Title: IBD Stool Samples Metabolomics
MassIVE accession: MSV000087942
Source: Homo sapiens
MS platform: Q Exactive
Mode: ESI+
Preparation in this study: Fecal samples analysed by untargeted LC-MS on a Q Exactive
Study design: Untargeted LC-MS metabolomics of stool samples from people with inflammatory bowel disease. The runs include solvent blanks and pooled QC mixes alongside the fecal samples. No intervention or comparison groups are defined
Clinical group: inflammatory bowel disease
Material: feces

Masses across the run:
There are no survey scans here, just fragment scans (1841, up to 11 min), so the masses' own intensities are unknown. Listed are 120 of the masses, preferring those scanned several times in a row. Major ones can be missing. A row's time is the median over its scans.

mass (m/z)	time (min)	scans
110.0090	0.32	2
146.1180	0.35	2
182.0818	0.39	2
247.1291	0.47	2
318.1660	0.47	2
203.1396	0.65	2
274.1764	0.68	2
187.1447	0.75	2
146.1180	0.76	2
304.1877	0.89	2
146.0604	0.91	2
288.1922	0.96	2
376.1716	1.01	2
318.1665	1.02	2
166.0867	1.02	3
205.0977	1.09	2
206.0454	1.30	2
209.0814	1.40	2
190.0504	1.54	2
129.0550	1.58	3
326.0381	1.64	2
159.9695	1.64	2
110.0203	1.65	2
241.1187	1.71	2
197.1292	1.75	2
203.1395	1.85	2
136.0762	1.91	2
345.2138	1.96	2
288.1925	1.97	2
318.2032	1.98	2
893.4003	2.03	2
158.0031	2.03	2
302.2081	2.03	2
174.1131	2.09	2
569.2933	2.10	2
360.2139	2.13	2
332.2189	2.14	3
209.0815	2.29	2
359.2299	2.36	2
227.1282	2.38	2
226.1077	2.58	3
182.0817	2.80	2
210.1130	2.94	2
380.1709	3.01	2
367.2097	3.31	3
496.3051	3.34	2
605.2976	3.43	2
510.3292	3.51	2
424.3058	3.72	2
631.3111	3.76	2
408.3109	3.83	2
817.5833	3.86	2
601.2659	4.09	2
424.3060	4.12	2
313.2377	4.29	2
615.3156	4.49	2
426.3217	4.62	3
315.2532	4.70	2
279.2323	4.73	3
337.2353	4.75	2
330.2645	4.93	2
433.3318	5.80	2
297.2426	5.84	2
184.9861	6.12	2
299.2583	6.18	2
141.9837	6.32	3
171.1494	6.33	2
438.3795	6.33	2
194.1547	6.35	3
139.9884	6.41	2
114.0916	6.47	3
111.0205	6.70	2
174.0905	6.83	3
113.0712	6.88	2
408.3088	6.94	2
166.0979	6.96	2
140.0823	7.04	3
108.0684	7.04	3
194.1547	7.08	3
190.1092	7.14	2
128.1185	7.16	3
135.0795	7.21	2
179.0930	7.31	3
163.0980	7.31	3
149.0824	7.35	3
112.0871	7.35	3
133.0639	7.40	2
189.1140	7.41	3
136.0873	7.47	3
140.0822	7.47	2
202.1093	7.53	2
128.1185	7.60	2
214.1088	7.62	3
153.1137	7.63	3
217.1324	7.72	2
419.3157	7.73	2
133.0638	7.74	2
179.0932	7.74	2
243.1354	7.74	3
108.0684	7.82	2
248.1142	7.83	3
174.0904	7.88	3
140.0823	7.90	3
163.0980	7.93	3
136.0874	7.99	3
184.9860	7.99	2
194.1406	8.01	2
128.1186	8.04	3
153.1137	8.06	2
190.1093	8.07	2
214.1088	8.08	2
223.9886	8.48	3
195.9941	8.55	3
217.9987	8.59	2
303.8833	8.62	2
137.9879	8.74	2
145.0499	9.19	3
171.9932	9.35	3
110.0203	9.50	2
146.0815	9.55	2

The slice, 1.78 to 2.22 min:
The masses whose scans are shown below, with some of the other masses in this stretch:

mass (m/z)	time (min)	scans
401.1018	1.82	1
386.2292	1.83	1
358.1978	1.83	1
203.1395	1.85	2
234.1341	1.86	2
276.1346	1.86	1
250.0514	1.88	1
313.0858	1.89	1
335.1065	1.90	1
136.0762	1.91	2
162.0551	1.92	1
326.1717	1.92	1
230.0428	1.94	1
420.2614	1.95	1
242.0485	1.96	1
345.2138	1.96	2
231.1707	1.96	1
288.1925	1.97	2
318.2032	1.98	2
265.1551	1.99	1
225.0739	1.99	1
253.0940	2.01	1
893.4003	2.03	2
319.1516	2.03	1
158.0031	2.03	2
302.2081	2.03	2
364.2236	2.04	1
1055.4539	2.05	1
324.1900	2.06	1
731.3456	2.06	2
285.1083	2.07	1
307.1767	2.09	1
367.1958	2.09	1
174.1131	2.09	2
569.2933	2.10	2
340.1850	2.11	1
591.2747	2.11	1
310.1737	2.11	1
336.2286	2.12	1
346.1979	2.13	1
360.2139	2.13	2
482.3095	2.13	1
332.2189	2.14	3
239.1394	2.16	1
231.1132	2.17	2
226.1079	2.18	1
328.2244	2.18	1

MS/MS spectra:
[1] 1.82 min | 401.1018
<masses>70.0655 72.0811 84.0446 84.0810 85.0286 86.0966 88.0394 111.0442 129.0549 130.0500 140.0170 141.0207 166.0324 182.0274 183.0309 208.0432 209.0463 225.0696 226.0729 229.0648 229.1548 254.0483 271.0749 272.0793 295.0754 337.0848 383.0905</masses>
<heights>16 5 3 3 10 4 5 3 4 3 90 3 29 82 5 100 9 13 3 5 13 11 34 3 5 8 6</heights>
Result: Ion C16H21N2O8S+, likely [M+H]+ of C16H20N2O8S; structure open. Class: Carboxylic acids and derivatives.
Peak formulas, by exact mass: m/z 70.0655 C4H8N+ | m/z 72.0811 C4H10N+ | m/z 85.0286 C4H5O2+ | m/z 86.0966 C5H12N+ | m/z 88.0394 C3H6NO2+ | m/z 129.0549 C6H9O3+ | m/z 140.0170 C6H6NOS+ | m/z 166.0324 C8H8NOS+ | m/z 182.0274 C8H8NO2S+ | m/z 208.0432 C10H10NO2S+ | m/z 225.0696 C10H13N2O2S+ | m/z 229.0648 C9H13N2O3S+ | m/z 254.0483 C11H12NO4S+ | m/z 271.0749 C11H15N2O4S+ | m/z 295.0754 C13H15N2O4S+ | m/z 383.0905 C16H19N2O7S+ loss of H2O

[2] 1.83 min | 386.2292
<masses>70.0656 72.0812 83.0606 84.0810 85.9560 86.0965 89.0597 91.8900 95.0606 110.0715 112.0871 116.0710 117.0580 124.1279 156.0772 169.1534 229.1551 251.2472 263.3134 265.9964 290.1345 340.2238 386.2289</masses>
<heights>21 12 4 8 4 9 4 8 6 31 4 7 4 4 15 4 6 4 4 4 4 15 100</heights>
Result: Best ion formula, uncertain: C18H32N3O6+.
Peak formulas, by exact mass: m/z 70.0656 C4H8N+ | m/z 72.0812 C4H10N+ | m/z 83.0606 C4H7N2+ | m/z 84.0810 C5H10N+ | m/z 86.0965 C5H12N+ | m/z 89.0597 C4H9O2+ | m/z 95.0606 C5H7N2+ | m/z 110.0715 C5H8N3+ | m/z 112.0871 C5H10N3+ | m/z 116.0710 C5H10NO2+ | m/z 117.0580 C8H7N+• | m/z 156.0772 C6H10N3O2+ | m/z 229.1551 C11H21N2O3+ | m/z 290.1345 C11H20N3O6+ loss of C7H12 | m/z 340.2238 C17H30N3O4+ loss of CH2O2 | m/z 386.2289 C18H32N3O6+ precursor

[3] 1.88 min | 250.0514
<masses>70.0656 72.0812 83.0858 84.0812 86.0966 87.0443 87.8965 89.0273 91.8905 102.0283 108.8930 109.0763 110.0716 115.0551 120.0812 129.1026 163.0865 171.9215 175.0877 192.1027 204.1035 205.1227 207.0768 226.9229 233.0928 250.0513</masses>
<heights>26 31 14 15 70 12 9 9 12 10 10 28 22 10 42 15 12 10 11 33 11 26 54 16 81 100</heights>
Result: Fragments with one fitting formula: 110.0716 C5H8N3+, 109.0763 C6H9N2+, 87.0443 C4H7O2+, 86.0966 C5H12N+, 84.0812 C5H10N+, 72.0812 C4H10N+, 70.0656 C4H8N+. Possible markers: 110.0716 (histidine immonium), 86.0966 (leucine or isoleucine immonium), 84.0812 (lysine or pipecolate immonium).

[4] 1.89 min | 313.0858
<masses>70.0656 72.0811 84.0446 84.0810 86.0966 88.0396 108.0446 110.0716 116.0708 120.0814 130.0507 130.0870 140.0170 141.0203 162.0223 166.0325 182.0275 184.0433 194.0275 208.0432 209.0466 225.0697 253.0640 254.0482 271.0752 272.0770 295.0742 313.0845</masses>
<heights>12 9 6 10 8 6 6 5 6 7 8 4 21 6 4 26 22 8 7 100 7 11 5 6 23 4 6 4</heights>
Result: [M+H]+ of C13H16N2O5S, probably Acetaminophen mercapturate, CC(=O)Nc1ccc(O)c(SCC(NC(C)=O)C(=O)O)c1. Class: Carboxylic acids and derivatives.
Ranked candidates for C13H16N2O5S [M+H]+: Acetaminophen mercapturate, CC(=O)Nc1ccc(O)c(SCC(NC(C)=O)C(=O)O)c1 0.73 | something else 0.27
Peak formulas, by exact mass: m/z 70.0656 C4H8N+ | m/z 72.0811 C4H10N+ | m/z 84.0446 C4H6NO+ | m/z 84.0810 C5H10N+ | m/z 86.0966 C5H12N+ | m/z 88.0396 C3H6NO2+ | m/z 108.0446 C6H6NO+ | m/z 116.0708 C5H10NO2+ | m/z 120.0814 C8H10N+ | m/z 130.0507 C5H8NO3+ (piece *CC(NC(C)=O)C(=O)O) | m/z 140.0170 C6H6NOS+ | m/z 166.0325 C8H8NOS+ | m/z 182.0275 C8H8NO2S+ (piece *Sc1cc(NC(C)=O)ccc1O) | m/z 184.0433 C8H10NO2S+ (piece *Sc1cc(NC(C)=O)ccc1O) | m/z 194.0275 C9H8NO2S+ | m/z 208.0432 C10H10NO2S+ | m/z 225.0697 C10H13N2O2S+ loss of C3H4O3 | m/z 253.0640 C11H13N2O3S+ loss of C2H4O2 | m/z 254.0482 C11H12NO4S+ loss of C2H5NO | m/z 271.0752 C11H15N2O4S+ loss of C2H2O | m/z 313.0845 C13H17N2O5S+ precursor

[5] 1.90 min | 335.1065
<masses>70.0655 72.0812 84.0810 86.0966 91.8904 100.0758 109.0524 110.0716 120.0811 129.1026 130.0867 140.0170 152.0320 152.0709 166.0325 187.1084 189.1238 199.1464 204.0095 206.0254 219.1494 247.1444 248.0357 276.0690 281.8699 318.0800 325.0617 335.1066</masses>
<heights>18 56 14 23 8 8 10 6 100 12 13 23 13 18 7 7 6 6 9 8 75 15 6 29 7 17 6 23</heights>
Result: Ion C16H19N2O4S+, likely [M+H]+ of C16H18N2O4S; structure open.
Peak formulas, by exact mass: m/z 70.0655 C4H8N+ | m/z 72.0812 C4H10N+ | m/z 84.0810 C5H10N+ | m/z 86.0966 C5H12N+ | m/z 100.0758 C5H10NO+ | m/z 109.0524 C6H7NO+• | m/z 120.0811 C8H10N+ | m/z 129.1026 C6H13N2O+ | m/z 130.0867 C6H12NO2+ | m/z 140.0170 C6H6NOS+ | m/z 152.0709 C8H10NO2+ | m/z 166.0325 C8H8NOS+ | m/z 187.1084 C8H15N2O3+ | m/z 219.1494 C13H19N2O+ | m/z 247.1444 C14H19N2O2+ loss of C2O2S | m/z 276.0690 C14H14NO3S+ loss of C2H5NO | m/z 318.0800 C16H16NO4S+ loss of NH3 | m/z 335.1066 C16H19N2O4S+ precursor

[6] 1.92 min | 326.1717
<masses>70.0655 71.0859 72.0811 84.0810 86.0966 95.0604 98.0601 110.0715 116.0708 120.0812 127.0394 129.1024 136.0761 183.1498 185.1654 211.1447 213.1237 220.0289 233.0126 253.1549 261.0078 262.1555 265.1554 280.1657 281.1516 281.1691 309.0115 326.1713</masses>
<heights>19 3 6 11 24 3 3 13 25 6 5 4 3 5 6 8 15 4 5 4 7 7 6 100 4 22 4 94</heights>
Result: Ion C15H24N3O5+, likely [M+H]+ of C15H23N3O5; structure open.
Peak formulas, by exact mass: m/z 70.0655 C4H8N+ | m/z 72.0811 C4H10N+ | m/z 84.0810 C5H10N+ | m/z 86.0966 C5H12N+ | m/z 110.0715 C5H8N3+ | m/z 116.0708 C5H10NO2+ | m/z 120.0812 C8H10N+ | m/z 127.0394 C6H7O3+ | m/z 183.1498 C10H19N2O+ | m/z 185.1654 C10H21N2O+ | m/z 211.1447 C11H19N2O2+ | m/z 213.1237 C10H17N2O3+ | m/z 253.1549 C13H21N2O3+ loss of C2H3NO2 | m/z 262.1555 C14H20N3O2+ loss of CH2O2 + H2O | m/z 265.1554 C14H21N2O3+ loss of CH3NO2 | m/z 280.1657 C14H22N3O3+ loss of CH2O2 | m/z 326.1713 C15H24N3O5+ precursor

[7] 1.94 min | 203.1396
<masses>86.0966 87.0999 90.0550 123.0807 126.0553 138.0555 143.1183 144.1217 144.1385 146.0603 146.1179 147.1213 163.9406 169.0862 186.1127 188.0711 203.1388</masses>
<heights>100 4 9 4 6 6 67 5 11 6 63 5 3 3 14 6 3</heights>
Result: Level 3: related to the [M+H]+ ion of Gly-Ile, CCC(C)C(NC(=O)CN)C(=O)O, with +CH2 (+14.0157 Da). 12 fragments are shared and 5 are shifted. Likely C9H18N2O3, observed as [M+H]+. Treat the relationship as a lead only.
Peak formulas, by exact mass: m/z 86.0966 C5H12N+ | m/z 126.0553 C6H8NO2+ | m/z 143.1183 C7H15N2O+ loss of C2H4O2 | m/z 146.1179 C7H16NO2+ loss of C2H3NO | m/z 203.1388 C9H19N2O3+ precursor

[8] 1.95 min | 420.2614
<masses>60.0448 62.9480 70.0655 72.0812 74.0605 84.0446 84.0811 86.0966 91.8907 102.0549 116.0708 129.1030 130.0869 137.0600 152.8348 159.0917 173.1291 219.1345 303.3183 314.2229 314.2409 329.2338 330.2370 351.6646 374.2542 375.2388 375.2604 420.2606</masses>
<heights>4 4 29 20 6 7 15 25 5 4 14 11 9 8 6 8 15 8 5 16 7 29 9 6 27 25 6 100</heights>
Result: Fragments with one fitting formula: 173.1291 C8H17N2O2+, 159.0917 C10H11N2+, 137.0600 C8H9O2+, 130.0869 C6H12NO2+, 129.1030 C6H13N2O+, 116.0708 C5H10NO2+, 102.0549 C4H8NO2+, 86.0966 C5H12N+, 84.0811 C5H10N+, 84.0446 C4H6NO+, 74.0605 C3H8NO+, 72.0812 C4H10N+, 70.0655 C4H8N+, 60.0448 C2H6NO+. Possible markers: 159.0917 (tryptophan immonium), 86.0966 (leucine or isoleucine immonium), 84.0811 (lysine or pipecolate immonium).

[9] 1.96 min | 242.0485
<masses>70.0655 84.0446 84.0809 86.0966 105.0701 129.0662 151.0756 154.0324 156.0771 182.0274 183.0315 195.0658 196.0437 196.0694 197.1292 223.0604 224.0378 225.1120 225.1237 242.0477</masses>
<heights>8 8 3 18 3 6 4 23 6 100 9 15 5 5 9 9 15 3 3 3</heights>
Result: Ion C10H12NO4S+, likely [M+H]+ of C10H11NO4S; structure open.
Ranked candidates for C10H11NO4S [M+H]+: 2-(5-acetamido-2-hydroxyphenyl)sulfanylacetic acid, CC(=O)Nc1ccc(O)c(SCC(=O)O)c1 0.50 | something else 0.50
Peak formulas, by exact mass: m/z 70.0655 C4H8N+ | m/z 84.0446 C4H6NO+ | m/z 151.0756 C9H11O2+ loss of CHNO2S | m/z 154.0324 C7H8NOS+ loss of C3H4O3 | m/z 182.0274 C8H8NO2S+ loss of C2H4O2 | m/z 195.0658 C10H11O4+ loss of HNS | m/z 196.0437 C9H10NO2S+ loss of CH2O2 | m/z 224.0378 C10H10NO3S+ loss of H2O | m/z 242.0477 C10H12NO4S+ precursor

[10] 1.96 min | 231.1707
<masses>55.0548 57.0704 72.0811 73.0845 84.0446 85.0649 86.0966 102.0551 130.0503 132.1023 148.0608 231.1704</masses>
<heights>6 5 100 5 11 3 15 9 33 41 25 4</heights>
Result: Ion C11H23N2O3+, likely [M+H]+ of C11H22N2O3; structure open. Class: Carboxylic acids and derivatives.
Peak formulas, by exact mass: m/z 55.0548 C4H7+ | m/z 57.0704 C4H9+ | m/z 72.0811 C4H10N+ | m/z 84.0446 C4H6NO+ | m/z 86.0966 C5H12N+ | m/z 102.0551 C4H8NO2+ | m/z 130.0503 C5H8NO3+ | m/z 132.1023 C6H14NO2+ loss of C5H9NO | m/z 231.1704 C11H23N2O3+ precursor

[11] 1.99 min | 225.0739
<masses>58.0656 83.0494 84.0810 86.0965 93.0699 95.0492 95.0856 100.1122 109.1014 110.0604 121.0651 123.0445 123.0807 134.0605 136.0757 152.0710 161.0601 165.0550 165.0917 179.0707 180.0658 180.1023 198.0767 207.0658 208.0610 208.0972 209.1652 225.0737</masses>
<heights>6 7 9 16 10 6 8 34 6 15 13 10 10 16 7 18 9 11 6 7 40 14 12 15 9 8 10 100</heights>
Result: Fragments with one fitting formula: 152.0710 C8H10NO2+, 123.0807 C8H11O+, 95.0856 C7H11+, 95.0492 C6H7O+, 93.0699 C7H9+, 83.0494 C5H7O+, 58.0656 C3H8N+.

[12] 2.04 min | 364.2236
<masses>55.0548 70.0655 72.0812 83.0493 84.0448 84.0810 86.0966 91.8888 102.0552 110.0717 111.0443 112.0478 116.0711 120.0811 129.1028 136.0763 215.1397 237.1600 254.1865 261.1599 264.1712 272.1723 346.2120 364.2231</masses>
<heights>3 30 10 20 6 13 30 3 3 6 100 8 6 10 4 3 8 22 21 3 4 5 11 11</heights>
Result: Ion C19H30N3O4+, likely [M+H]+ of C19H29N3O4; structure open.
Peak formulas, by exact mass: m/z 70.0655 C4H8N+ | m/z 72.0812 C4H10N+ | m/z 83.0493 C5H7O+ | m/z 84.0448 C4H6NO+ | m/z 84.0810 C5H10N+ | m/z 86.0966 C5H12N+ | m/z 110.0717 C5H8N3+ | m/z 111.0443 C6H7O2+ | m/z 116.0711 C5H10NO2+ | m/z 120.0811 C8H10N+ | m/z 129.1028 C6H13N2O+ | m/z 215.1397 C10H19N2O3+ | m/z 237.1600 C13H21N2O2+ | m/z 254.1865 C13H24N3O2+ | m/z 364.2231 C19H30N3O4+ precursor

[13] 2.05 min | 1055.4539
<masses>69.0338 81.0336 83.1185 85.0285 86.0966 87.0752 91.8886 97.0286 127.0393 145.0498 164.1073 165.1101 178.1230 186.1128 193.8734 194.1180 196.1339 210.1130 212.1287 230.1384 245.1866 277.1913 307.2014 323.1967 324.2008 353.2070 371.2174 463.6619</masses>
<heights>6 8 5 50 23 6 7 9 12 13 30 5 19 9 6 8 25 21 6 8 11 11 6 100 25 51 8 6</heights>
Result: Fragments with one fitting formula: 164.1073 C10H14NO+, 145.0498 C6H9O4+, 127.0393 C6H7O3+, 97.0286 C5H5O2+, 86.0966 C5H12N+, 85.0285 C4H5O2+, 81.0336 C5H5O+, 69.0338 C4H5O+. Possible markers: 86.0966 (leucine or isoleucine immonium).

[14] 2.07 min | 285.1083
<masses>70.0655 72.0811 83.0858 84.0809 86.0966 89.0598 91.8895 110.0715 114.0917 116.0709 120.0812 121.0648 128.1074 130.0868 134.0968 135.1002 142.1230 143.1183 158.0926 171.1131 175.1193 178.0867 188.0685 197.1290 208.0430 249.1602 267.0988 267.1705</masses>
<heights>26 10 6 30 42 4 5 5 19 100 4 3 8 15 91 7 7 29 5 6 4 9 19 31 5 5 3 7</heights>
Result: Best ion formula, uncertain: C12H17N2O6+. This ion alone may not settle the call.
Peak formulas, by exact mass: m/z 70.0655 C4H8N+ | m/z 72.0811 C4H10N+ | m/z 83.0858 C6H11+ | m/z 84.0809 C5H10N+ | m/z 86.0966 C5H12N+ | m/z 89.0598 C4H9O2+ | m/z 114.0917 C6H12NO+ | m/z 116.0709 C5H10NO2+ | m/z 120.0812 C8H10N+ | m/z 128.1074 C7H14NO+ | m/z 130.0868 C6H12NO2+ | m/z 134.0968 C9H12N+ | m/z 171.1131 C8H15N2O2+ | m/z 178.0867 C10H12NO2+ | m/z 197.1290 C10H17N2O2+ loss of C2O4

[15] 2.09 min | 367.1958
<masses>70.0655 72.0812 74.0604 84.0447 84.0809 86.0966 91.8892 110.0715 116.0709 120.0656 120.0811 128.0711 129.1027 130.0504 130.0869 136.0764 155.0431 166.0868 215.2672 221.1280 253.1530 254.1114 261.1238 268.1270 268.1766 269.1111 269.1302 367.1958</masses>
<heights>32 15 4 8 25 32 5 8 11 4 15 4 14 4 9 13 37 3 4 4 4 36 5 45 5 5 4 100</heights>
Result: Ion C15H28N4NaO5+, likely [M+Na]+ of C15H28N4O5; structure open.
Peak formulas, by exact mass: m/z 70.0655 C4H8N+ | m/z 72.0812 C4H10N+ | m/z 74.0604 C3H8NO+ | m/z 84.0447 C4H6NO+ | m/z 84.0809 C5H10N+ | m/z 86.0966 C5H12N+ | m/z 110.0715 C5H8N3+ | m/z 116.0709 C5H10NO2+ | m/z 120.0656 C4H10NO3+ | m/z 120.0811 C8H10N+ | m/z 128.0711 C6H10NO2+ | m/z 129.1027 C6H13N2O+ | m/z 130.0504 C5H8NO3+ | m/z 130.0869 C6H12NO2+ | m/z 136.0764 C8H10NO+ | m/z 155.0431 C4H8N2NaO3+ | m/z 166.0868 C9H12NO2+ | m/z 221.1280 C12H17N2O2+ | m/z 253.1530 C11H22N2NaO3+ | m/z 254.1114 C9H17N3NaO4+ | m/z 261.1238 C14H17N2O3+ | m/z 268.1270 C10H19N3NaO4+ loss of C5H9NO | m/z 269.1111 C10H18N2NaO5+ loss of C5H10N2 | m/z 367.1958 C15H28N4NaO5+ precursor

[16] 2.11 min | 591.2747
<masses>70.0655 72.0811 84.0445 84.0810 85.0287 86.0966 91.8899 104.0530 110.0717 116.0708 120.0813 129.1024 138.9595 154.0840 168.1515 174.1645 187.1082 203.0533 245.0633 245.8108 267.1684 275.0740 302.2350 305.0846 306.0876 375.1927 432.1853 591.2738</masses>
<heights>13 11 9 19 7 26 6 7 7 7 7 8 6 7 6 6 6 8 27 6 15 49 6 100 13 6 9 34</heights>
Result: Mass differences fit C12H20O10 to 267.1684. Fragments with one fitting formula: 129.1024 C6H13N2O+, 120.0813 C8H10N+, 116.0708 C5H10NO2+, 110.0717 C5H8N3+, 86.0966 C5H12N+, 85.0287 C4H5O2+, 84.0810 C5H10N+, 84.0445 C4H6NO+, 72.0811 C4H10N+, 70.0655 C4H8N+. Possible markers: 86.0966 (leucine or isoleucine immonium), 84.0810 (lysine or pipecolate immonium).

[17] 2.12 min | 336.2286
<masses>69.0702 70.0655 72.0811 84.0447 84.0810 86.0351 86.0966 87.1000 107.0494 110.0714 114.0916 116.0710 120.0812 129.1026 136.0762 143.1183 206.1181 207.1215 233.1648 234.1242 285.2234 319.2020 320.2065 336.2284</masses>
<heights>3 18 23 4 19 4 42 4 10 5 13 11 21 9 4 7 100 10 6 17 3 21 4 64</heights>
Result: Ion C18H30N3O3+, likely [M+H]+ of C18H29N3O3; structure open.
Ranked candidates for C18H29N3O3 [M+H]+: CC(=O)NCCCCNCCCNC(=O)CCc1ccc(O)cc1 (in silico) 0.15 | CC(=O)NCCCNCCCCNC(=O)CCc1ccc(O)cc1 (in silico) 0.03 | something else 0.82
Peak formulas, by exact mass: m/z 70.0655 C4H8N+ | m/z 72.0811 C4H10N+ | m/z 84.0447 C4H6NO+ | m/z 84.0810 C5H10N+ | m/z 86.0966 C5H12N+ | m/z 107.0494 C7H7O+ | m/z 110.0714 C5H8N3+ | m/z 114.0916 C6H12NO+ | m/z 116.0710 C5H10NO2+ | m/z 120.0812 C8H10N+ | m/z 129.1026 C6H13N2O+ | m/z 136.0762 C8H10NO+ | m/z 143.1183 C7H15N2O+ | m/z 206.1181 C12H16NO2+ | m/z 233.1648 C14H21N2O+ | m/z 234.1242 C12H16N3O2+ | m/z 319.2020 C18H27N2O3+ loss of NH3 | m/z 336.2284 C18H30N3O3+ precursor

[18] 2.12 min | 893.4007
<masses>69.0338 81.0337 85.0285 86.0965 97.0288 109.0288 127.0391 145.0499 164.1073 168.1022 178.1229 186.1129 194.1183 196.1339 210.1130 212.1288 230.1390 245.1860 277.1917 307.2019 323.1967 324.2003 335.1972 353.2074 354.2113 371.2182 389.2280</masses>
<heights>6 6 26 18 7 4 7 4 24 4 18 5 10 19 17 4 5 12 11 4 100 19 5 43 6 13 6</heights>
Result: Fragments with one fitting formula: 164.1073 C10H14NO+, 127.0391 C6H7O3+, 97.0288 C5H5O2+, 86.0965 C5H12N+, 85.0285 C4H5O2+, 81.0337 C5H5O+, 69.0338 C4H5O+. Possible markers: 86.0965 (leucine or isoleucine immonium).

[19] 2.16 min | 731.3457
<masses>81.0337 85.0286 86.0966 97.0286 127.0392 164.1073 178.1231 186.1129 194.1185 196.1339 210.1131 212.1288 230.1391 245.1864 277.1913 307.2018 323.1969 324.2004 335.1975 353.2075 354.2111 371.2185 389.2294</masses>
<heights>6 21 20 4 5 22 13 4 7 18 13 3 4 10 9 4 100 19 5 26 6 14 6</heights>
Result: Fragments with one fitting formula: 164.1073 C10H14NO+, 86.0966 C5H12N+, 85.0286 C4H5O2+, 81.0337 C5H5O+. Possible markers: 86.0966 (leucine or isoleucine immonium).

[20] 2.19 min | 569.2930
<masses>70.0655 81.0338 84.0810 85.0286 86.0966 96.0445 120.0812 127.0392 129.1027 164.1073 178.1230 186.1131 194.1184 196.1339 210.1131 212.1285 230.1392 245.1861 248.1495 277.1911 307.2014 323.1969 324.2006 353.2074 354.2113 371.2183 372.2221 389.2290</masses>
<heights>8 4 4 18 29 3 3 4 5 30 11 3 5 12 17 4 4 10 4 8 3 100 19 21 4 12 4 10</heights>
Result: Fragments with one fitting formula: 164.1073 C10H14NO+, 86.0966 C5H12N+, 85.0286 C4H5O2+, 70.0655 C4H8N+. Possible markers: 86.0966 (leucine or isoleucine immonium).

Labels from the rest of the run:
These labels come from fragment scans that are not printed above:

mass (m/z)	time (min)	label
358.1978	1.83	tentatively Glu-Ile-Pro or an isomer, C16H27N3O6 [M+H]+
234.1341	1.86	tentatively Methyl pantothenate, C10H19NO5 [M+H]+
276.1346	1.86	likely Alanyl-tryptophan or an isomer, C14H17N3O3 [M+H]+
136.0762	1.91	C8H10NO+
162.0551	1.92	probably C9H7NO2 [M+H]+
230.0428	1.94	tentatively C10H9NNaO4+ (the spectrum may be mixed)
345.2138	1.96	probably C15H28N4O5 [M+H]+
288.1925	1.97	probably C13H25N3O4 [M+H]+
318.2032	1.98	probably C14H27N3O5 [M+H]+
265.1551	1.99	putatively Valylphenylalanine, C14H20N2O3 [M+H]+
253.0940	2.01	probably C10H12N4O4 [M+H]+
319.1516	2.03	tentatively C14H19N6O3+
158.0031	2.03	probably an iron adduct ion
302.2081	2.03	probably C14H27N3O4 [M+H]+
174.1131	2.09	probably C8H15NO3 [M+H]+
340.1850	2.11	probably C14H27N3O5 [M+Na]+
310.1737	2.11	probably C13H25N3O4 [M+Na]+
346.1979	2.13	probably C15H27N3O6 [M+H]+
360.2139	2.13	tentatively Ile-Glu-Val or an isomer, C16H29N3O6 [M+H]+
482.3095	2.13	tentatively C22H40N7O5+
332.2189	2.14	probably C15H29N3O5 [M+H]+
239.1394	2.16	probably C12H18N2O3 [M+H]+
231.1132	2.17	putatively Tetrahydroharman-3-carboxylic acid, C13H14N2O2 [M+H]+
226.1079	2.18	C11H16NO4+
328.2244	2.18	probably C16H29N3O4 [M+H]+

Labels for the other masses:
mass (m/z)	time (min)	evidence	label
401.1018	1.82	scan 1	probably C16H20N2O8S [M+H]+
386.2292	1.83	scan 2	tentatively C18H32N3O6+
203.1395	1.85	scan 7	probably C9H18N2O3 [M+H]+
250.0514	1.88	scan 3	unknown
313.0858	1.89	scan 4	likely Acetaminophen mercapturate, C13H16N2O5S [M+H]+
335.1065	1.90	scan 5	probably C16H18N2O4S [M+H]+
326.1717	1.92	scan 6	probably C15H23N3O5 [M+H]+
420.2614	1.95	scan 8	unknown
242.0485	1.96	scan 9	probably C10H11NO4S [M+H]+
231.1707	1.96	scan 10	probably C11H22N2O3 [M+H]+
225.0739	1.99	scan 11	unknown
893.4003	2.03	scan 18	unknown
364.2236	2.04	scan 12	probably C19H29N3O4 [M+H]+
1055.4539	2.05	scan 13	unknown
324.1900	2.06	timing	probably [M+Na]+ of the molecule that gives 302.2081 (C14H27N3O4)
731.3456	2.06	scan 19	unknown
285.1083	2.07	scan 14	tentatively C12H17N2O6+
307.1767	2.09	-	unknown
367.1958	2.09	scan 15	probably C15H28N4O5 [M+Na]+
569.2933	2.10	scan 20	unknown
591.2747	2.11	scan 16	unknown
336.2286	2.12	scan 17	probably C18H29N3O3 [M+H]+

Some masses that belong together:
- At 2.03 min, 2 masses probably come from one molecule, C14H27N3O4: 302.2081 [M+H]+ and 324.1900 [M+Na]+.